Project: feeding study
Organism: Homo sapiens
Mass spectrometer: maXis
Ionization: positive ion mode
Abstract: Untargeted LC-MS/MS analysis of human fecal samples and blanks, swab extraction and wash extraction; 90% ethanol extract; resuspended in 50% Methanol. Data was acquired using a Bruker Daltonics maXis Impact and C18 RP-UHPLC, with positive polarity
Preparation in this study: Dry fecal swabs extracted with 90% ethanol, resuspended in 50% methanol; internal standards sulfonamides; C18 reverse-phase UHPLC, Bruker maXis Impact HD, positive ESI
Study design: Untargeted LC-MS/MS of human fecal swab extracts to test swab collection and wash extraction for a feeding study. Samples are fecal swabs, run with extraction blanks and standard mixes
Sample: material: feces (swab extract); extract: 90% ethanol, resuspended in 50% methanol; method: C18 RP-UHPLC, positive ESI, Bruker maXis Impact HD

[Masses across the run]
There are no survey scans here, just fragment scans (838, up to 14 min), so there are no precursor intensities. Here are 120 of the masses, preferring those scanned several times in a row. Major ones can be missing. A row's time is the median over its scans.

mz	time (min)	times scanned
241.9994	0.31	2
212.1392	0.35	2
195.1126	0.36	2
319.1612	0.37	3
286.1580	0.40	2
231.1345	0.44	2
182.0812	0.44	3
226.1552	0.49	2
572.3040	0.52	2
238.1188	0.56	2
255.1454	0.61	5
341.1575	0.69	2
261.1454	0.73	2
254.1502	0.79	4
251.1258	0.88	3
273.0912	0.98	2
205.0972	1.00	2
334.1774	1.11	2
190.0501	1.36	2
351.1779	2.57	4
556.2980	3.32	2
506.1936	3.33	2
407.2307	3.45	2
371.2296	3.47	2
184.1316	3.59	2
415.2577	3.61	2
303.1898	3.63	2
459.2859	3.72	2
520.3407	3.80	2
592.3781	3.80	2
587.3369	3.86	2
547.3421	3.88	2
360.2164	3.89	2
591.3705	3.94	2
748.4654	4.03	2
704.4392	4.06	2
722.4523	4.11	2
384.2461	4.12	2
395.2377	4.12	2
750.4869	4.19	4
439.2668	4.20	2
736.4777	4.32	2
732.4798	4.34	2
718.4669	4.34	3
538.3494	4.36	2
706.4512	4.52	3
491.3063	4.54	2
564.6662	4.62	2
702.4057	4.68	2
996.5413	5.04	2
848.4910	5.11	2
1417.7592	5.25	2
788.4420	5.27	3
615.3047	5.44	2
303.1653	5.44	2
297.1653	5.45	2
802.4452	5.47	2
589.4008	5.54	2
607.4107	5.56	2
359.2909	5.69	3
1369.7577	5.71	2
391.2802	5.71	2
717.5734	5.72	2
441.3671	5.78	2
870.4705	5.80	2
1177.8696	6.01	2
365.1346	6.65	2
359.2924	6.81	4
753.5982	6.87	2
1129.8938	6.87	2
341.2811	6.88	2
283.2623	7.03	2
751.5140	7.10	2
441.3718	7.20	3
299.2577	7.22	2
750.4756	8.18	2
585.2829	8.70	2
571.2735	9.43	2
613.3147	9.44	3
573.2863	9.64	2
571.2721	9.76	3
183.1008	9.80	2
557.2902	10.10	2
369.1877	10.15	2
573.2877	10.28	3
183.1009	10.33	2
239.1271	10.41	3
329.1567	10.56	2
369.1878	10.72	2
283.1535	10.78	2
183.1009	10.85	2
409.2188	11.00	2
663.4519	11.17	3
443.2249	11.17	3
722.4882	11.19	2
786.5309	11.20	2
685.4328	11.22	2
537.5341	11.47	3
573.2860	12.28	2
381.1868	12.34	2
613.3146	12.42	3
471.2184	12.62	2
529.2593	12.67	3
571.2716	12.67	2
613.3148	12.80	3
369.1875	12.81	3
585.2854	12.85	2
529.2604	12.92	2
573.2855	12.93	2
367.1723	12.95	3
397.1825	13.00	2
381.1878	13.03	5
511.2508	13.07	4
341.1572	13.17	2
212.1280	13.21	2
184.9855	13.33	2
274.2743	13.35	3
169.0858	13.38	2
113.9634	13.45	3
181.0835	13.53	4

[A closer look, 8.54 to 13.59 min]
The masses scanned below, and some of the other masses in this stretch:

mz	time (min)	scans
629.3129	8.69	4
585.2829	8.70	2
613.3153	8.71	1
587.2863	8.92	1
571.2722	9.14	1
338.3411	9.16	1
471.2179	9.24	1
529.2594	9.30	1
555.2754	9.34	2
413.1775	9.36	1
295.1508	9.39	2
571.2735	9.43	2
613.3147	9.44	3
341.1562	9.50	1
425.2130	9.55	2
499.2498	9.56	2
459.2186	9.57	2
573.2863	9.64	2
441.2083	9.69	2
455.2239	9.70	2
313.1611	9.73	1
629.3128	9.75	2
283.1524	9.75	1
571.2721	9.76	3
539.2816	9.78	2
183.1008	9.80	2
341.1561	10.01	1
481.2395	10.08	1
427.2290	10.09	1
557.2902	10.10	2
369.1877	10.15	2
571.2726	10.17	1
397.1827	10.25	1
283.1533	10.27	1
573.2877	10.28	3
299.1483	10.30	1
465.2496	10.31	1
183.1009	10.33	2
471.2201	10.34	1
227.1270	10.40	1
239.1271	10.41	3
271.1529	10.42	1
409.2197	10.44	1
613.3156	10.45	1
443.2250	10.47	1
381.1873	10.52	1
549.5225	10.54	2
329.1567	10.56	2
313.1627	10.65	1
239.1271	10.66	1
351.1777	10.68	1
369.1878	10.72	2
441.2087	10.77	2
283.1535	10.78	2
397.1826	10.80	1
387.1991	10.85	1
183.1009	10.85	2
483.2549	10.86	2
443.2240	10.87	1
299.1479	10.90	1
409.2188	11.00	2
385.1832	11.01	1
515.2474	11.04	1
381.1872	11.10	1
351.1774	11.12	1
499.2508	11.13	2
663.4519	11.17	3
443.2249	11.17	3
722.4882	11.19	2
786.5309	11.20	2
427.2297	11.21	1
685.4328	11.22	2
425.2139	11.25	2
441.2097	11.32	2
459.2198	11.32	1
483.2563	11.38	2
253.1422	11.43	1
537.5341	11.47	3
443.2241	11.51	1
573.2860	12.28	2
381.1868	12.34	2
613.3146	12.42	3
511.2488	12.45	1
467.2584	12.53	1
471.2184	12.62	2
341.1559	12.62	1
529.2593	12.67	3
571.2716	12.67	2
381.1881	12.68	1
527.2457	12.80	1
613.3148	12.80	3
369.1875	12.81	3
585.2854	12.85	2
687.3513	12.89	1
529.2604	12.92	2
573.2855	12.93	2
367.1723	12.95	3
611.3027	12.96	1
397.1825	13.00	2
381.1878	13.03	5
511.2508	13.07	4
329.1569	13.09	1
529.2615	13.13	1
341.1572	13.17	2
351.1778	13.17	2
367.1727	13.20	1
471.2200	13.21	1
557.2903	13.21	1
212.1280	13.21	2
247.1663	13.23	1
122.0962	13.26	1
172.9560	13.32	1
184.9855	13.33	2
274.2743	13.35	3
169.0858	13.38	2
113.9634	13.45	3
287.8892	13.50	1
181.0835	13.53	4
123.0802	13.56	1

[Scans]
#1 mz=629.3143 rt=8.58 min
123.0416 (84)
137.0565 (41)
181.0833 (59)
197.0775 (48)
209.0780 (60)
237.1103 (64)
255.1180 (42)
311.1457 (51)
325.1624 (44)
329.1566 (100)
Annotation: Candidate ion formulas, none certain: C29H50NaO13+ 0.11.

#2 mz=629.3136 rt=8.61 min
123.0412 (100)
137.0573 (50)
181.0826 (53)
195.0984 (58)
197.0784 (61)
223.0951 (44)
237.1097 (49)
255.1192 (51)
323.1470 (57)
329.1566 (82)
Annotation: Candidate ion formulas, none certain: C29H50NaO13+ 0.10.

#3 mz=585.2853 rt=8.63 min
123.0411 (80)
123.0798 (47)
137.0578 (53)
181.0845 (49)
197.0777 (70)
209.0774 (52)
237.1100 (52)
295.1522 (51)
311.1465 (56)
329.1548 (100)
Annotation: Candidate ion formulas, none certain: C27H46NaO12+ 0.11.

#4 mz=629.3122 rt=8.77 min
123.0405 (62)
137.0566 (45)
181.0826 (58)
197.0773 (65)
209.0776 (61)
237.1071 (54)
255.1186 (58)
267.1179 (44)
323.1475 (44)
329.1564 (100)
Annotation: Candidate ion formulas, none certain: C29H50NaO13+ 0.10.

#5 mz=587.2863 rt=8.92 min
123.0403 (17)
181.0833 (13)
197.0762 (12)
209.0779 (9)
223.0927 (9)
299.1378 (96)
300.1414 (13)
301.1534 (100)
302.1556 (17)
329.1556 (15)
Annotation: Best ion formula, uncertain: C33H39N4O6+. (p = 0.52). Class: Tetrapyrroles and derivatives.
Fragment ions: 123.0403: C2H7N2O4+; 197.0762: C5H13N2O6+; 223.0927: C7H15N2O6+; 299.1378: C17H19N2O3+; 301.1534: C17H21N2O3+; 329.1556: C23H21O2+
Candidates for C33H38N4O6 [M+H]+, with the chance of each: 0.05 C=CC1=C(C)C(=O)NC1=Cc1[nH]c(Cc2[nH]c(CC3=NC(=O)C(CC)=C3C)c(C)c2CCC(=O)O)c(CCC(=O)O)c1C; 0.05 CCC1=C(C)C(Cc2[nH]c(Cc3[nH]c(CC4=NC(=O)C(C)=C4CC)c(C)c3C=CC(=O)O)c(CCC(=O)O)c2C)=NC1=O; 0.04 C=Cc1c(CC2=NC(=O)C(CCC(=O)O)=C2C)[nH]c(Cc2[nH]c(CC3=NC(=O)C(CCC(=O)O)=C3C)c(C)c2CC)c1C; 0.86 none of these

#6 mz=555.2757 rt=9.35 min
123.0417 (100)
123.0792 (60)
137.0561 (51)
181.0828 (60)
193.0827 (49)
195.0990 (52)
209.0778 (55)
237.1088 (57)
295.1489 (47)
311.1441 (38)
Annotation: Candidate ion formulas, none certain: C26H44NaO11+ 0.11.

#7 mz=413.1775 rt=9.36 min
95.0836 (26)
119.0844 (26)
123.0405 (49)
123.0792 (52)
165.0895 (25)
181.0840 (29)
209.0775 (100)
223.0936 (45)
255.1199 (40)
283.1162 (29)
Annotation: Ion C18H30NaO9+, likely [M+Na]+ of C18H30O9; structure open. (p = 0.81).
Fragment ions: 123.0405: C5H8NaO2+

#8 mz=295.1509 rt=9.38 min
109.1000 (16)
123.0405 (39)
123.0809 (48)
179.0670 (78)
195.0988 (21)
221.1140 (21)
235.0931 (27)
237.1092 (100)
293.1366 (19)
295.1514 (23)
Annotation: Unknown.

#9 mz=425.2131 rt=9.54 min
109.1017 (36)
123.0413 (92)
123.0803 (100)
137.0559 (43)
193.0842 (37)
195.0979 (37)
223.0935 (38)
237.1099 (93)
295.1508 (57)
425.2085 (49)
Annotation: Ion C20H34NaO8+, likely [M+Na]+ of C20H34O8; structure open. (p = 0.86).
Fragment ions: 109.1017: C8H13+; 123.0413: C5H8NaO2+; 137.0559: C6H10NaO2+; 195.0979: C9H16NaO3+

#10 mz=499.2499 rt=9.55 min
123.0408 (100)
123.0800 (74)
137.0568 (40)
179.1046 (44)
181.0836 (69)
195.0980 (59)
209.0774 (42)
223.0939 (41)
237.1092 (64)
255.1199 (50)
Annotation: Candidate ion formulas, none certain: C23H40NaO10+ 0.11.

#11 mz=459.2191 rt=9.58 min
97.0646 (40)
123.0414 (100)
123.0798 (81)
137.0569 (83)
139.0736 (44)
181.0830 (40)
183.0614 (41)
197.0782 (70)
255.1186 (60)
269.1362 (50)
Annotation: Reads as magnesium adduct ion (MgC16H38N3O8Cl+). (p = 0.57)

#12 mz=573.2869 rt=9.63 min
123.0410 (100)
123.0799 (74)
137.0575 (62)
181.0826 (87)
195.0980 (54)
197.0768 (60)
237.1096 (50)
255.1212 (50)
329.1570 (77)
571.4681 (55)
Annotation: Candidate ion formulas, none certain: C26H46NaO12+ 0.08.

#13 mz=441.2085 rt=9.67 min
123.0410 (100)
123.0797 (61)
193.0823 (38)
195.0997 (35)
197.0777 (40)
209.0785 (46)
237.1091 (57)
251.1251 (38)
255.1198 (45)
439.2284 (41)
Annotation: Ion C20H34NaO9+, likely [M+Na]+ of C20H34O9; structure open. This scan alone may not settle the call. (p = 0.71).
Fragment ions: 123.0410: C5H8NaO2+; 193.0823: C9H14NaO3+; 197.0777: C8H14NaO4+

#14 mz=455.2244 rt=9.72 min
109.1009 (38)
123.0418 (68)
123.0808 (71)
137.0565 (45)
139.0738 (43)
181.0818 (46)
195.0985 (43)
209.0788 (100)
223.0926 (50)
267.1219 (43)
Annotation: Ion C21H36NaO9+, likely [M+Na]+ of C21H36O9; structure open. This scan alone may not settle the call. (p = 0.80).
Fragment ions: 109.1009: C8H13+; 137.0565: C6H10NaO2+; 181.0818: C8H14NaO3+; 223.0926: C10H16NaO4+

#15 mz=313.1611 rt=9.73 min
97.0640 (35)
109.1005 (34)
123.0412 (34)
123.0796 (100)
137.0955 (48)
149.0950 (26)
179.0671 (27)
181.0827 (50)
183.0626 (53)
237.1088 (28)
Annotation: Unassigned.

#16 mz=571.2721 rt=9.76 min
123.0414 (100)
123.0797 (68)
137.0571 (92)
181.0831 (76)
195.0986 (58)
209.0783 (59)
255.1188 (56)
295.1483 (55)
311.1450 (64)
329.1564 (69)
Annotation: Candidate ion formulas, none certain: C26H44NaO12+ 0.09.

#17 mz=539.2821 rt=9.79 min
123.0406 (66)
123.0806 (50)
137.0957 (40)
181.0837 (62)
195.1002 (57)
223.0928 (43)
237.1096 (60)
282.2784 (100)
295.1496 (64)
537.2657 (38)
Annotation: No confident match or formula.

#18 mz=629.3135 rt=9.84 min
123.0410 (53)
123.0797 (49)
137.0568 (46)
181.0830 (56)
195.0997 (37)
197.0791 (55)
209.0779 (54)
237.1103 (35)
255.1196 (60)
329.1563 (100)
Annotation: Candidate ion formulas, none certain: C29H50NaO13+ 0.09.

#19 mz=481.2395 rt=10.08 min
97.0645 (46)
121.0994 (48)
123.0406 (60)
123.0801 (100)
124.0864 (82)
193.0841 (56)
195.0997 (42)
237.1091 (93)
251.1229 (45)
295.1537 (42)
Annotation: Candidate ion formulas, none certain: C23H38NaO9+ 0.13.

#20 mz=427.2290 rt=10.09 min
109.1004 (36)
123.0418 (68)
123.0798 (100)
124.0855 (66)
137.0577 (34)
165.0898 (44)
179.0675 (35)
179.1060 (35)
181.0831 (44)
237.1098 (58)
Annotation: Candidate ion formulas, none certain: C20H36NaO8+ 0.14.

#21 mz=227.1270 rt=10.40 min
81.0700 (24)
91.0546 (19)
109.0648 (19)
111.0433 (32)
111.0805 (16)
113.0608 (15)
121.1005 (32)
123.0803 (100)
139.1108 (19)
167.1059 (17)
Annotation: Ion C12H19O4+, likely [M+H]+ of C12H18O4; structure open. (p = 0.87).
Fragment ions: 81.0700: C6H9+; 91.0546: C7H7+; 109.0648: C7H9O+; 111.0433: C6H7O2+; 111.0805: C7H11O+; 113.0608: C6H9O2+; 121.1005: C9H13+; 139.1108: C9H15O+ (C3H4O3 lost); 167.1059: C10H15O2+ (C2H4O2 lost)

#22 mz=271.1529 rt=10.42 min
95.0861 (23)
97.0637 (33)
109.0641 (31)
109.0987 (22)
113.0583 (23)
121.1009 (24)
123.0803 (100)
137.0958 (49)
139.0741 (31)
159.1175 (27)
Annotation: Composition C14H23O5+; not identified further. (p = 0.97).
Fragment ions: 95.0861: C7H11+; 97.0637: C6H9O+; 109.0641: C7H9O+; 113.0583: C6H9O2+; 121.1009: C9H13+; 137.0958: C9H13O+; 139.0741: C8H11O2+; 159.1175: C12H15+

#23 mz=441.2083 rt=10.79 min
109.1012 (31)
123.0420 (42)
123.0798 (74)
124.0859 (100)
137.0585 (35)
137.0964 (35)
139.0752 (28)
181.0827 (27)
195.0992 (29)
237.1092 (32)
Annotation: Unassigned.

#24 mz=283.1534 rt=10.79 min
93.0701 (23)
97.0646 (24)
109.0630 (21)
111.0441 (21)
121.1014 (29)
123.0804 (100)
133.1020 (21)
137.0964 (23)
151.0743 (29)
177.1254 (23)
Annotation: [M+H]+ of C15H22O5, probably artemisinin, CC1CCC2C(C)C(=O)OC3OC4(C)CCC1C32OO4. (p = 0.72).
Fragment ions: 93.0701: C7H9+; 97.0646: C6H9O+; 109.0630: C7H9O+; 111.0441: C6H7O2+; 121.1014: C9H13+; 133.1020: C10H13+; 137.0964: C9H13O+; 151.0743: C9H11O2+; 177.1254: C12H17O+
Candidates for C15H22O5 [M+H]+, with the chance of each: 0.72 artemisinin, CC1CCC2C(C)C(=O)OC3OC4(C)CCC1C32OO4; 0.05 CC1CCC2CC(=O)OC3(C)OC4(C)CCC1C23OO4; 0.04 CC1CCC23OOC(C)(O2)C2OC3(C1)C(C)C(=O)C2C; 0.03 CC1COC2OC3(C)CCC4C(C)C(=O)CC1C24OO3; 0.16 none of these

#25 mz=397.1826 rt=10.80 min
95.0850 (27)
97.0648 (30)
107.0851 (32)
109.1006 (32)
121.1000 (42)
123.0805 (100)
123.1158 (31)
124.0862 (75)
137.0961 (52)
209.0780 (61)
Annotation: Candidate ion formulas, none certain: C20H29O8+ 0.41.

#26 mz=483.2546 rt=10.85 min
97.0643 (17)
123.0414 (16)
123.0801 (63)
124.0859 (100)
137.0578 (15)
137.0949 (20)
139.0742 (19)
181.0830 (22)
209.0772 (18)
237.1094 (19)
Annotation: Candidate ion formulas, none certain: C20H39N2O11+ 0.10.

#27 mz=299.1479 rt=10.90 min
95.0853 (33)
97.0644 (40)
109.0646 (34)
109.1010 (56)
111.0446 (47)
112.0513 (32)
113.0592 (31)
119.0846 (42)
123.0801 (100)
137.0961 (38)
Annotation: Best ion formula, uncertain: C15H23O6+. (p = 0.75).
Fragment ions: 95.0853: C7H11+; 97.0644: C6H9O+; 109.0646: C7H9O+; 109.1010: C8H13+; 111.0446: C6H7O2+; 113.0592: C6H9O2+; 119.0846: C9H11+; 137.0961: C9H13O+

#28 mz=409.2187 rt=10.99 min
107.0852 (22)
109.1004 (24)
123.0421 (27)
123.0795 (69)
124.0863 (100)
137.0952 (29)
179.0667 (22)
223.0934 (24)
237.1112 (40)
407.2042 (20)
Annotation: Not annotated.

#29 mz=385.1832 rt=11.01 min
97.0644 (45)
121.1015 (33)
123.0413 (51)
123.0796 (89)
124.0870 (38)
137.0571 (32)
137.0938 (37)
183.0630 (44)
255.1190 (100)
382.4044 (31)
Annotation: Small ions: 121.1015 C9H13+.

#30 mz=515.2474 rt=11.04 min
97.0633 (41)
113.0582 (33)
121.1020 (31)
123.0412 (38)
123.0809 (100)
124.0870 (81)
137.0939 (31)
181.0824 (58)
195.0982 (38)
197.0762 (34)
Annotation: Best ion formula, uncertain: C21H35N6O9+. This spectrum alone may not be enough to confirm it. (p = 0.52).
Fragment ions: 97.0633: C6H9O+; 121.1020: C9H13+; 124.0870: C6H10N3+

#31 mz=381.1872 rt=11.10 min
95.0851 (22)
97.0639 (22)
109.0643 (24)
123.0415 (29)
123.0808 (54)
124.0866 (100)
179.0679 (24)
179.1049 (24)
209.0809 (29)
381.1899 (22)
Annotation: Candidate ion formulas, none certain: C20H29O7+ 0.21; C18H30NaO7+ 0.16.

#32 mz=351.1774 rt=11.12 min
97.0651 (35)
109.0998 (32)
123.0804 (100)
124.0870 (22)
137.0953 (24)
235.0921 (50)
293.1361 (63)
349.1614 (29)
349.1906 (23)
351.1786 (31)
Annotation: Best ion formula, uncertain: C17H28NaO6+. This scan alone may not settle the call. (p = 0.61).
Fragment ions: 97.0651: C6H9O+; 137.0953: C9H13O+; 235.0921: C11H16NaO4+; 351.1786: C17H28NaO6+ precursor

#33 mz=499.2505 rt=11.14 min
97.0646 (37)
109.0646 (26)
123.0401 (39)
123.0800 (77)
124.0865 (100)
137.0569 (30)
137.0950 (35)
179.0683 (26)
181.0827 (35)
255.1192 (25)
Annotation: Best ion formula, uncertain: C23H40NaO10+. (p = 0.56).
Fragment ions: 97.0646: C6H9O+; 109.0646: C7H9O+; 123.0401: C5H8NaO2+; 137.0569: C6H10NaO2+; 181.0827: C8H14NaO3+

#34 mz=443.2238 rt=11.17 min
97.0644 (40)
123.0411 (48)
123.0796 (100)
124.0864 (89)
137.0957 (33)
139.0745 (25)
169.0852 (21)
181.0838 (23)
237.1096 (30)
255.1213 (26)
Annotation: Candidate ion formulas, none certain: C20H36NaO9+ 0.12.

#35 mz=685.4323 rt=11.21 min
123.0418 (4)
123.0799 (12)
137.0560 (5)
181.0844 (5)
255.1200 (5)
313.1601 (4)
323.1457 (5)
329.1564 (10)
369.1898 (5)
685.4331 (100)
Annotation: Best ion formula, uncertain: C42H63NaO4P+. Another ion of the same compound would help confirm this.

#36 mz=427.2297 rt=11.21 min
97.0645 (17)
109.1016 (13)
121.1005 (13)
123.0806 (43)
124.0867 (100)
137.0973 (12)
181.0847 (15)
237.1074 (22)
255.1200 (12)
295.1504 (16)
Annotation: Best ion formula, uncertain: C20H36NaO8+. This spectrum alone may not be enough to confirm it. (p = 0.53).
Fragment ions: 97.0645: C6H9O+; 109.1016: C8H13+; 121.1005: C9H13+; 137.0973: C9H13O+; 237.1074: C11H18NaO4+; 295.1504: C14H24NaO5+

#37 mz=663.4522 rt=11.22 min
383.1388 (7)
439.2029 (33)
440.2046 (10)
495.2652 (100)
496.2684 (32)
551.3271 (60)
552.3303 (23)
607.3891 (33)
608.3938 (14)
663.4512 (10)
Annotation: Level 2: Tris(2,4-di-tert-butylphenyl)phosphate | C42H63O4P | [M+H]+ | CC(C)(C)c1ccc(OP(=O)(Oc2ccc(C(C)(C)C)cc2C(C)(C)C)Oc2ccc(C(C)(C)C)cc2C(C)(C)C)c(C(C)(C)C)c1. (Organic acids and derivatives > Organic phosphoric acids and derivatives).
Fragment ions: 383.1388: C22H24O4P+; 439.2029: C26H32O4P+; 495.2652: C30H40O4P+; 551.3271: C34H48O4P+; 607.3891: C38H56O4P+ (C4H8 lost); 663.4512: C42H64O4P+ precursor

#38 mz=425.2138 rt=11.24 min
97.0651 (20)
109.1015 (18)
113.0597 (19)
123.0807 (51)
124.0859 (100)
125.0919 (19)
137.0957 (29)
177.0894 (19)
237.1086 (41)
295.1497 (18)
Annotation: Best ion formula, uncertain: C20H34NaO8+. This spectrum alone may not be enough to confirm it. (p = 0.63).
Fragment ions: 97.0651: C6H9O+; 109.1015: C8H13+; 113.0597: C6H9O2+; 137.0957: C9H13O+

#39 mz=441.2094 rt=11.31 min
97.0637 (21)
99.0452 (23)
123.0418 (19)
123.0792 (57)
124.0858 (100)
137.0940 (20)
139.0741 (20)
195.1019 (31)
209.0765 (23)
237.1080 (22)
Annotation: Candidate ion formulas, none certain: C20H34NaO9+ 0.14.

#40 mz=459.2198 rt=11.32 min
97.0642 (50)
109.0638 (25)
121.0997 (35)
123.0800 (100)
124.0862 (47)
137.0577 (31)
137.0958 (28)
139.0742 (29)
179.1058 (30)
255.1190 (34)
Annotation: Candidate ion formulas, none certain: C17H35N2O12+ 0.12.

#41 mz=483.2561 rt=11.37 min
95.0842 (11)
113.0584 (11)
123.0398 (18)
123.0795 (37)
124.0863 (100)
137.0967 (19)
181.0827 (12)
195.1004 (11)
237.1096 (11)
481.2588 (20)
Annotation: Candidate ion formulas, none certain: C23H40NaO9+ 0.13.

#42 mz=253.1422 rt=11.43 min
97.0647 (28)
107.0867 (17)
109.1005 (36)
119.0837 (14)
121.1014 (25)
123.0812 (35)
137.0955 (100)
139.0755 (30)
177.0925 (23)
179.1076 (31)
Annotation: Composition C14H21O4+; not identified further. (p = 0.99).
Fragment ions: 97.0647: C6H9O+; 107.0867: C8H11+; 109.1005: C8H13+; 119.0837: C9H11+; 121.1014: C9H13+; 137.0955: C9H13O+; 139.0755: C8H11O2+; 179.1076: C11H15O2+ (C3H6O2 lost)

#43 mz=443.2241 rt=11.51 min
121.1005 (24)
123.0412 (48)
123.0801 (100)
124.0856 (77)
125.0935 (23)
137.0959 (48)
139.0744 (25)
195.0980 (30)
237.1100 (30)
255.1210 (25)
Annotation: Candidate ion formulas, none certain: C20H36NaO9+ 0.14.

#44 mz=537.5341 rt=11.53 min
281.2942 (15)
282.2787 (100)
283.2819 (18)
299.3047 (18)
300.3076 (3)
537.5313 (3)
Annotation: Tentatively N-[2-(hexadecanoylamino)ethyl]hexadecanamide, CCCCCCCCCCCCCCCC(=O)NCCNC(=O)CCCCCCCCCCCCCCC or a related isomer (C34H68N2O2, [M+H]+). (p = 0.68). Class: Fatty Acyls.
Fragment ions: 281.2942: C18H37N2+; 282.2787: C18H36NO+; 299.3047: C18H39N2O+; 537.5313: C34H69N2O2+ precursor

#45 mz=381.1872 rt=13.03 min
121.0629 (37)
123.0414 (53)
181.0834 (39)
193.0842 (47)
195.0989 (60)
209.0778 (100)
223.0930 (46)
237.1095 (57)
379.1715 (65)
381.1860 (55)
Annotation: Ion C18H30NaO7+, likely [M+Na]+ of C18H30O7; structure open. (p = 0.93).
Fragment ions: 123.0414: C5H8NaO2+; 381.1860: C18H30NaO7+ precursor

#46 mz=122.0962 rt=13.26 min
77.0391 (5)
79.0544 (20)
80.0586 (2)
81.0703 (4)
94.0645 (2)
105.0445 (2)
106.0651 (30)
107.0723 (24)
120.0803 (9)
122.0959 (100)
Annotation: Ion C8H12N+, likely [M+H]+ of C8H11N; structure open. (p = 0.88).
Fragment ions: 77.0391: C6H5+ (C2H7N lost); 79.0544: C6H7+ (C2H5N lost); 81.0703: C6H9+ (C2H3N lost); 94.0645: C6H8N+ (C2H4 lost); 106.0651: C7H8N+ (CH4 lost); 122.0959: C8H12N+ precursor
Candidates for C8H11N [M+H]+, with the chance of each: 0.21 2,4,6-Trimethylpyridine, Cc1cc(C)nc(C)c1; 0.04 3,5-Xylidine, Cc1cc(C)cc(N)c1; 0.03 2,3-Xylidine, Cc1cccc(N)c1C; 0.03 2,4-Dimethylaniline, Cc1ccc(N)c(C)c1; 0.69 none of these

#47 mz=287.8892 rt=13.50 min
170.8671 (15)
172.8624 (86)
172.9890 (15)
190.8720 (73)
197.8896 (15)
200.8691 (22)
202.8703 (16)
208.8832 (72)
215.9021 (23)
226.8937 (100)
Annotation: Reads as inorganic or metal-containing ion. (p = 0.80)

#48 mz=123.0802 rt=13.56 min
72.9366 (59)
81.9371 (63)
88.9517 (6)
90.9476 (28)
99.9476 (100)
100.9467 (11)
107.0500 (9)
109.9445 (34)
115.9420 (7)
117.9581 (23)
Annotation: Best ion formula, uncertain: C8H11O+. This spectrum alone may not be enough to confirm it. Much of the strong signal is not assigned to this ion.

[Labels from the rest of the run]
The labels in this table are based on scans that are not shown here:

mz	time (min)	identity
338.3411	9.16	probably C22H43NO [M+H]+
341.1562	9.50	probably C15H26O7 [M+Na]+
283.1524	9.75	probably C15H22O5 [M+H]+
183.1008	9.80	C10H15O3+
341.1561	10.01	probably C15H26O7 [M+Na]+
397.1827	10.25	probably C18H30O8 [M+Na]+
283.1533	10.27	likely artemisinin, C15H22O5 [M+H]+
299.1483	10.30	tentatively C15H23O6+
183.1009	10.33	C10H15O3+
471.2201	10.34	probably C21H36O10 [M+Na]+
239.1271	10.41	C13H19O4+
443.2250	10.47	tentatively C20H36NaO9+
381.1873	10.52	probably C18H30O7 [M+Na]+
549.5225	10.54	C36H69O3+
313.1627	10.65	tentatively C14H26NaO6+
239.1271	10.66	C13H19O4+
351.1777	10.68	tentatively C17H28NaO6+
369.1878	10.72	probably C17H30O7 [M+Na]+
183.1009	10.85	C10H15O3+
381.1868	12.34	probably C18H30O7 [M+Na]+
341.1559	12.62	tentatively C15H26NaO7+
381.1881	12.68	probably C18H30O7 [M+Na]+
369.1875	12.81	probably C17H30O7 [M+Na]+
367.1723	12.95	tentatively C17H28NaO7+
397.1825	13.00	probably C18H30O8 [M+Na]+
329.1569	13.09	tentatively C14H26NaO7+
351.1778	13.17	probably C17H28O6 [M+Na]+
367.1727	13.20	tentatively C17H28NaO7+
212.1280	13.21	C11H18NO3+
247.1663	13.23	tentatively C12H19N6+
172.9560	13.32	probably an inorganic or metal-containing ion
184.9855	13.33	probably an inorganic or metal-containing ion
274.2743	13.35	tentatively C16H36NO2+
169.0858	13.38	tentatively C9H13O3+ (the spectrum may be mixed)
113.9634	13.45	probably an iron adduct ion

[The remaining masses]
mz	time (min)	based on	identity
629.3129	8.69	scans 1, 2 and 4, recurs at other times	unknown (perhaps background, or a peak's tail)
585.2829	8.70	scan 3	unknown
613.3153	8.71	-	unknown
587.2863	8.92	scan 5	tentatively C33H39N4O6+
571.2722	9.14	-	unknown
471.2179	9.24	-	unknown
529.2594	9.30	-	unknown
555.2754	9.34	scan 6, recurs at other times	unknown (perhaps background, or a peak's tail)
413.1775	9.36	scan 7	probably C18H30O9 [M+Na]+
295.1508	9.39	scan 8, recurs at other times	unknown (perhaps background, or a peak's tail)
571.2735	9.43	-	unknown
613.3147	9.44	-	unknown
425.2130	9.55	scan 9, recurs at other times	probably C20H34O8 [M+Na]+ (perhaps background, or a peak's tail)
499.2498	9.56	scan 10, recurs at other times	unknown (perhaps background, or a peak's tail)
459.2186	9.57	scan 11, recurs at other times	probably a magnesium adduct ion (perhaps background, or a peak's tail)
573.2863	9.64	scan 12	unknown
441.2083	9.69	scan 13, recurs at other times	probably C20H34O9 [M+Na]+ (perhaps background, or a peak's tail)
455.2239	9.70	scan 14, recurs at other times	probably C21H36O9 [M+Na]+ (perhaps background, or a peak's tail)
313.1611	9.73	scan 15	unknown
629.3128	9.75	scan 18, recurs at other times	unknown (perhaps background, or a peak's tail)
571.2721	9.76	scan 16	unknown
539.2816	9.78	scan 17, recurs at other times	unknown (perhaps background, or a peak's tail)
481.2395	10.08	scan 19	unknown
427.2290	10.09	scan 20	unknown
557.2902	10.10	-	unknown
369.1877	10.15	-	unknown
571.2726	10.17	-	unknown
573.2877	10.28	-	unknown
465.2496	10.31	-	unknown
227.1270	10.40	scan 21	probably C12H18O4 [M+H]+
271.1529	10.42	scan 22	C14H23O5+
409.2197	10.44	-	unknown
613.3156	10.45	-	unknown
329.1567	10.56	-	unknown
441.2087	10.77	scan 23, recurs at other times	unknown (perhaps background, or a peak's tail)
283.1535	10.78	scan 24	likely artemisinin, C15H22O5 [M+H]+
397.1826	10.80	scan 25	unknown
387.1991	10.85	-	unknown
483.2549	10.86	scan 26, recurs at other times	unknown (perhaps background, or a peak's tail)
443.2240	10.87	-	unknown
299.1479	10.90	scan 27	tentatively C15H23O6+
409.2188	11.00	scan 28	unknown
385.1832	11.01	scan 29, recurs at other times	unknown (perhaps background, or a peak's tail)
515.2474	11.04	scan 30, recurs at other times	tentatively C21H35N6O9+ (perhaps background, or a peak's tail)
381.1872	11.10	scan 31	unknown
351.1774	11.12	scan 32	tentatively C17H28NaO6+
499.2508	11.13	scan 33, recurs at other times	tentatively C23H40NaO10+ (perhaps background, or a peak's tail)
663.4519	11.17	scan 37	putatively Tris(2,4-di-tert-butylphenyl)phosphate, C42H63O4P [M+H]+, usually a lab contaminant
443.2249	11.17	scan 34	unknown
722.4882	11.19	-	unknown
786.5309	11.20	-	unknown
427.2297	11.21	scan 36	tentatively C20H36NaO8+
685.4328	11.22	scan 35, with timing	probably [M+Na]+ of the molecule that gives 663.4519 (putatively Tris(2,4-di-tert-butylphenyl)phosphate), usually a lab contaminant
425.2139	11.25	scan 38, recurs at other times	tentatively C20H34NaO8+ (perhaps background, or a peak's tail)
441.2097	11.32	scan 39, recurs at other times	unknown (perhaps background, or a peak's tail)
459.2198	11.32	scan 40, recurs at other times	unknown (perhaps background, or a peak's tail)
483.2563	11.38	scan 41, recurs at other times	unknown (perhaps background, or a peak's tail)
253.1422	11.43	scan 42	C14H21O4+
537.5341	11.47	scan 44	tentatively N-[2-(hexadecanoylamino)ethyl]hexadecanamide or an isomer, C34H68N2O2 [M+H]+, usually a lab contaminant
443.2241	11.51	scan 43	unknown
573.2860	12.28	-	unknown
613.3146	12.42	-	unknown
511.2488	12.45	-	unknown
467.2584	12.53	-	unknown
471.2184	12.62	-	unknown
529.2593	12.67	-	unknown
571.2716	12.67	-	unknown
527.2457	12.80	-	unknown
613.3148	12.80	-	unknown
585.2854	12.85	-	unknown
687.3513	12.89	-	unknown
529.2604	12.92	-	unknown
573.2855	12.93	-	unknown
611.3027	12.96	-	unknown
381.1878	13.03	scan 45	probably C18H30O7 [M+Na]+
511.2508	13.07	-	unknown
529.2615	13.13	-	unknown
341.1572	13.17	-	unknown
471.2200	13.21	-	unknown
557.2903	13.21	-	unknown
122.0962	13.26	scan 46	probably C8H11N [M+H]+
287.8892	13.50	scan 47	probably an inorganic or metal-containing ion
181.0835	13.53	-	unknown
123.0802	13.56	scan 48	tentatively C8H11O+ (the spectrum may be mixed)

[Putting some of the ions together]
- At 11.17 min, 2 masses probably come from one molecule, putatively Tris(2,4-di-tert-butylphenyl)phosphate (C42H63O4P), usually a lab contaminant: 663.4519 [M+H]+ and 685.4328 [M+Na]+.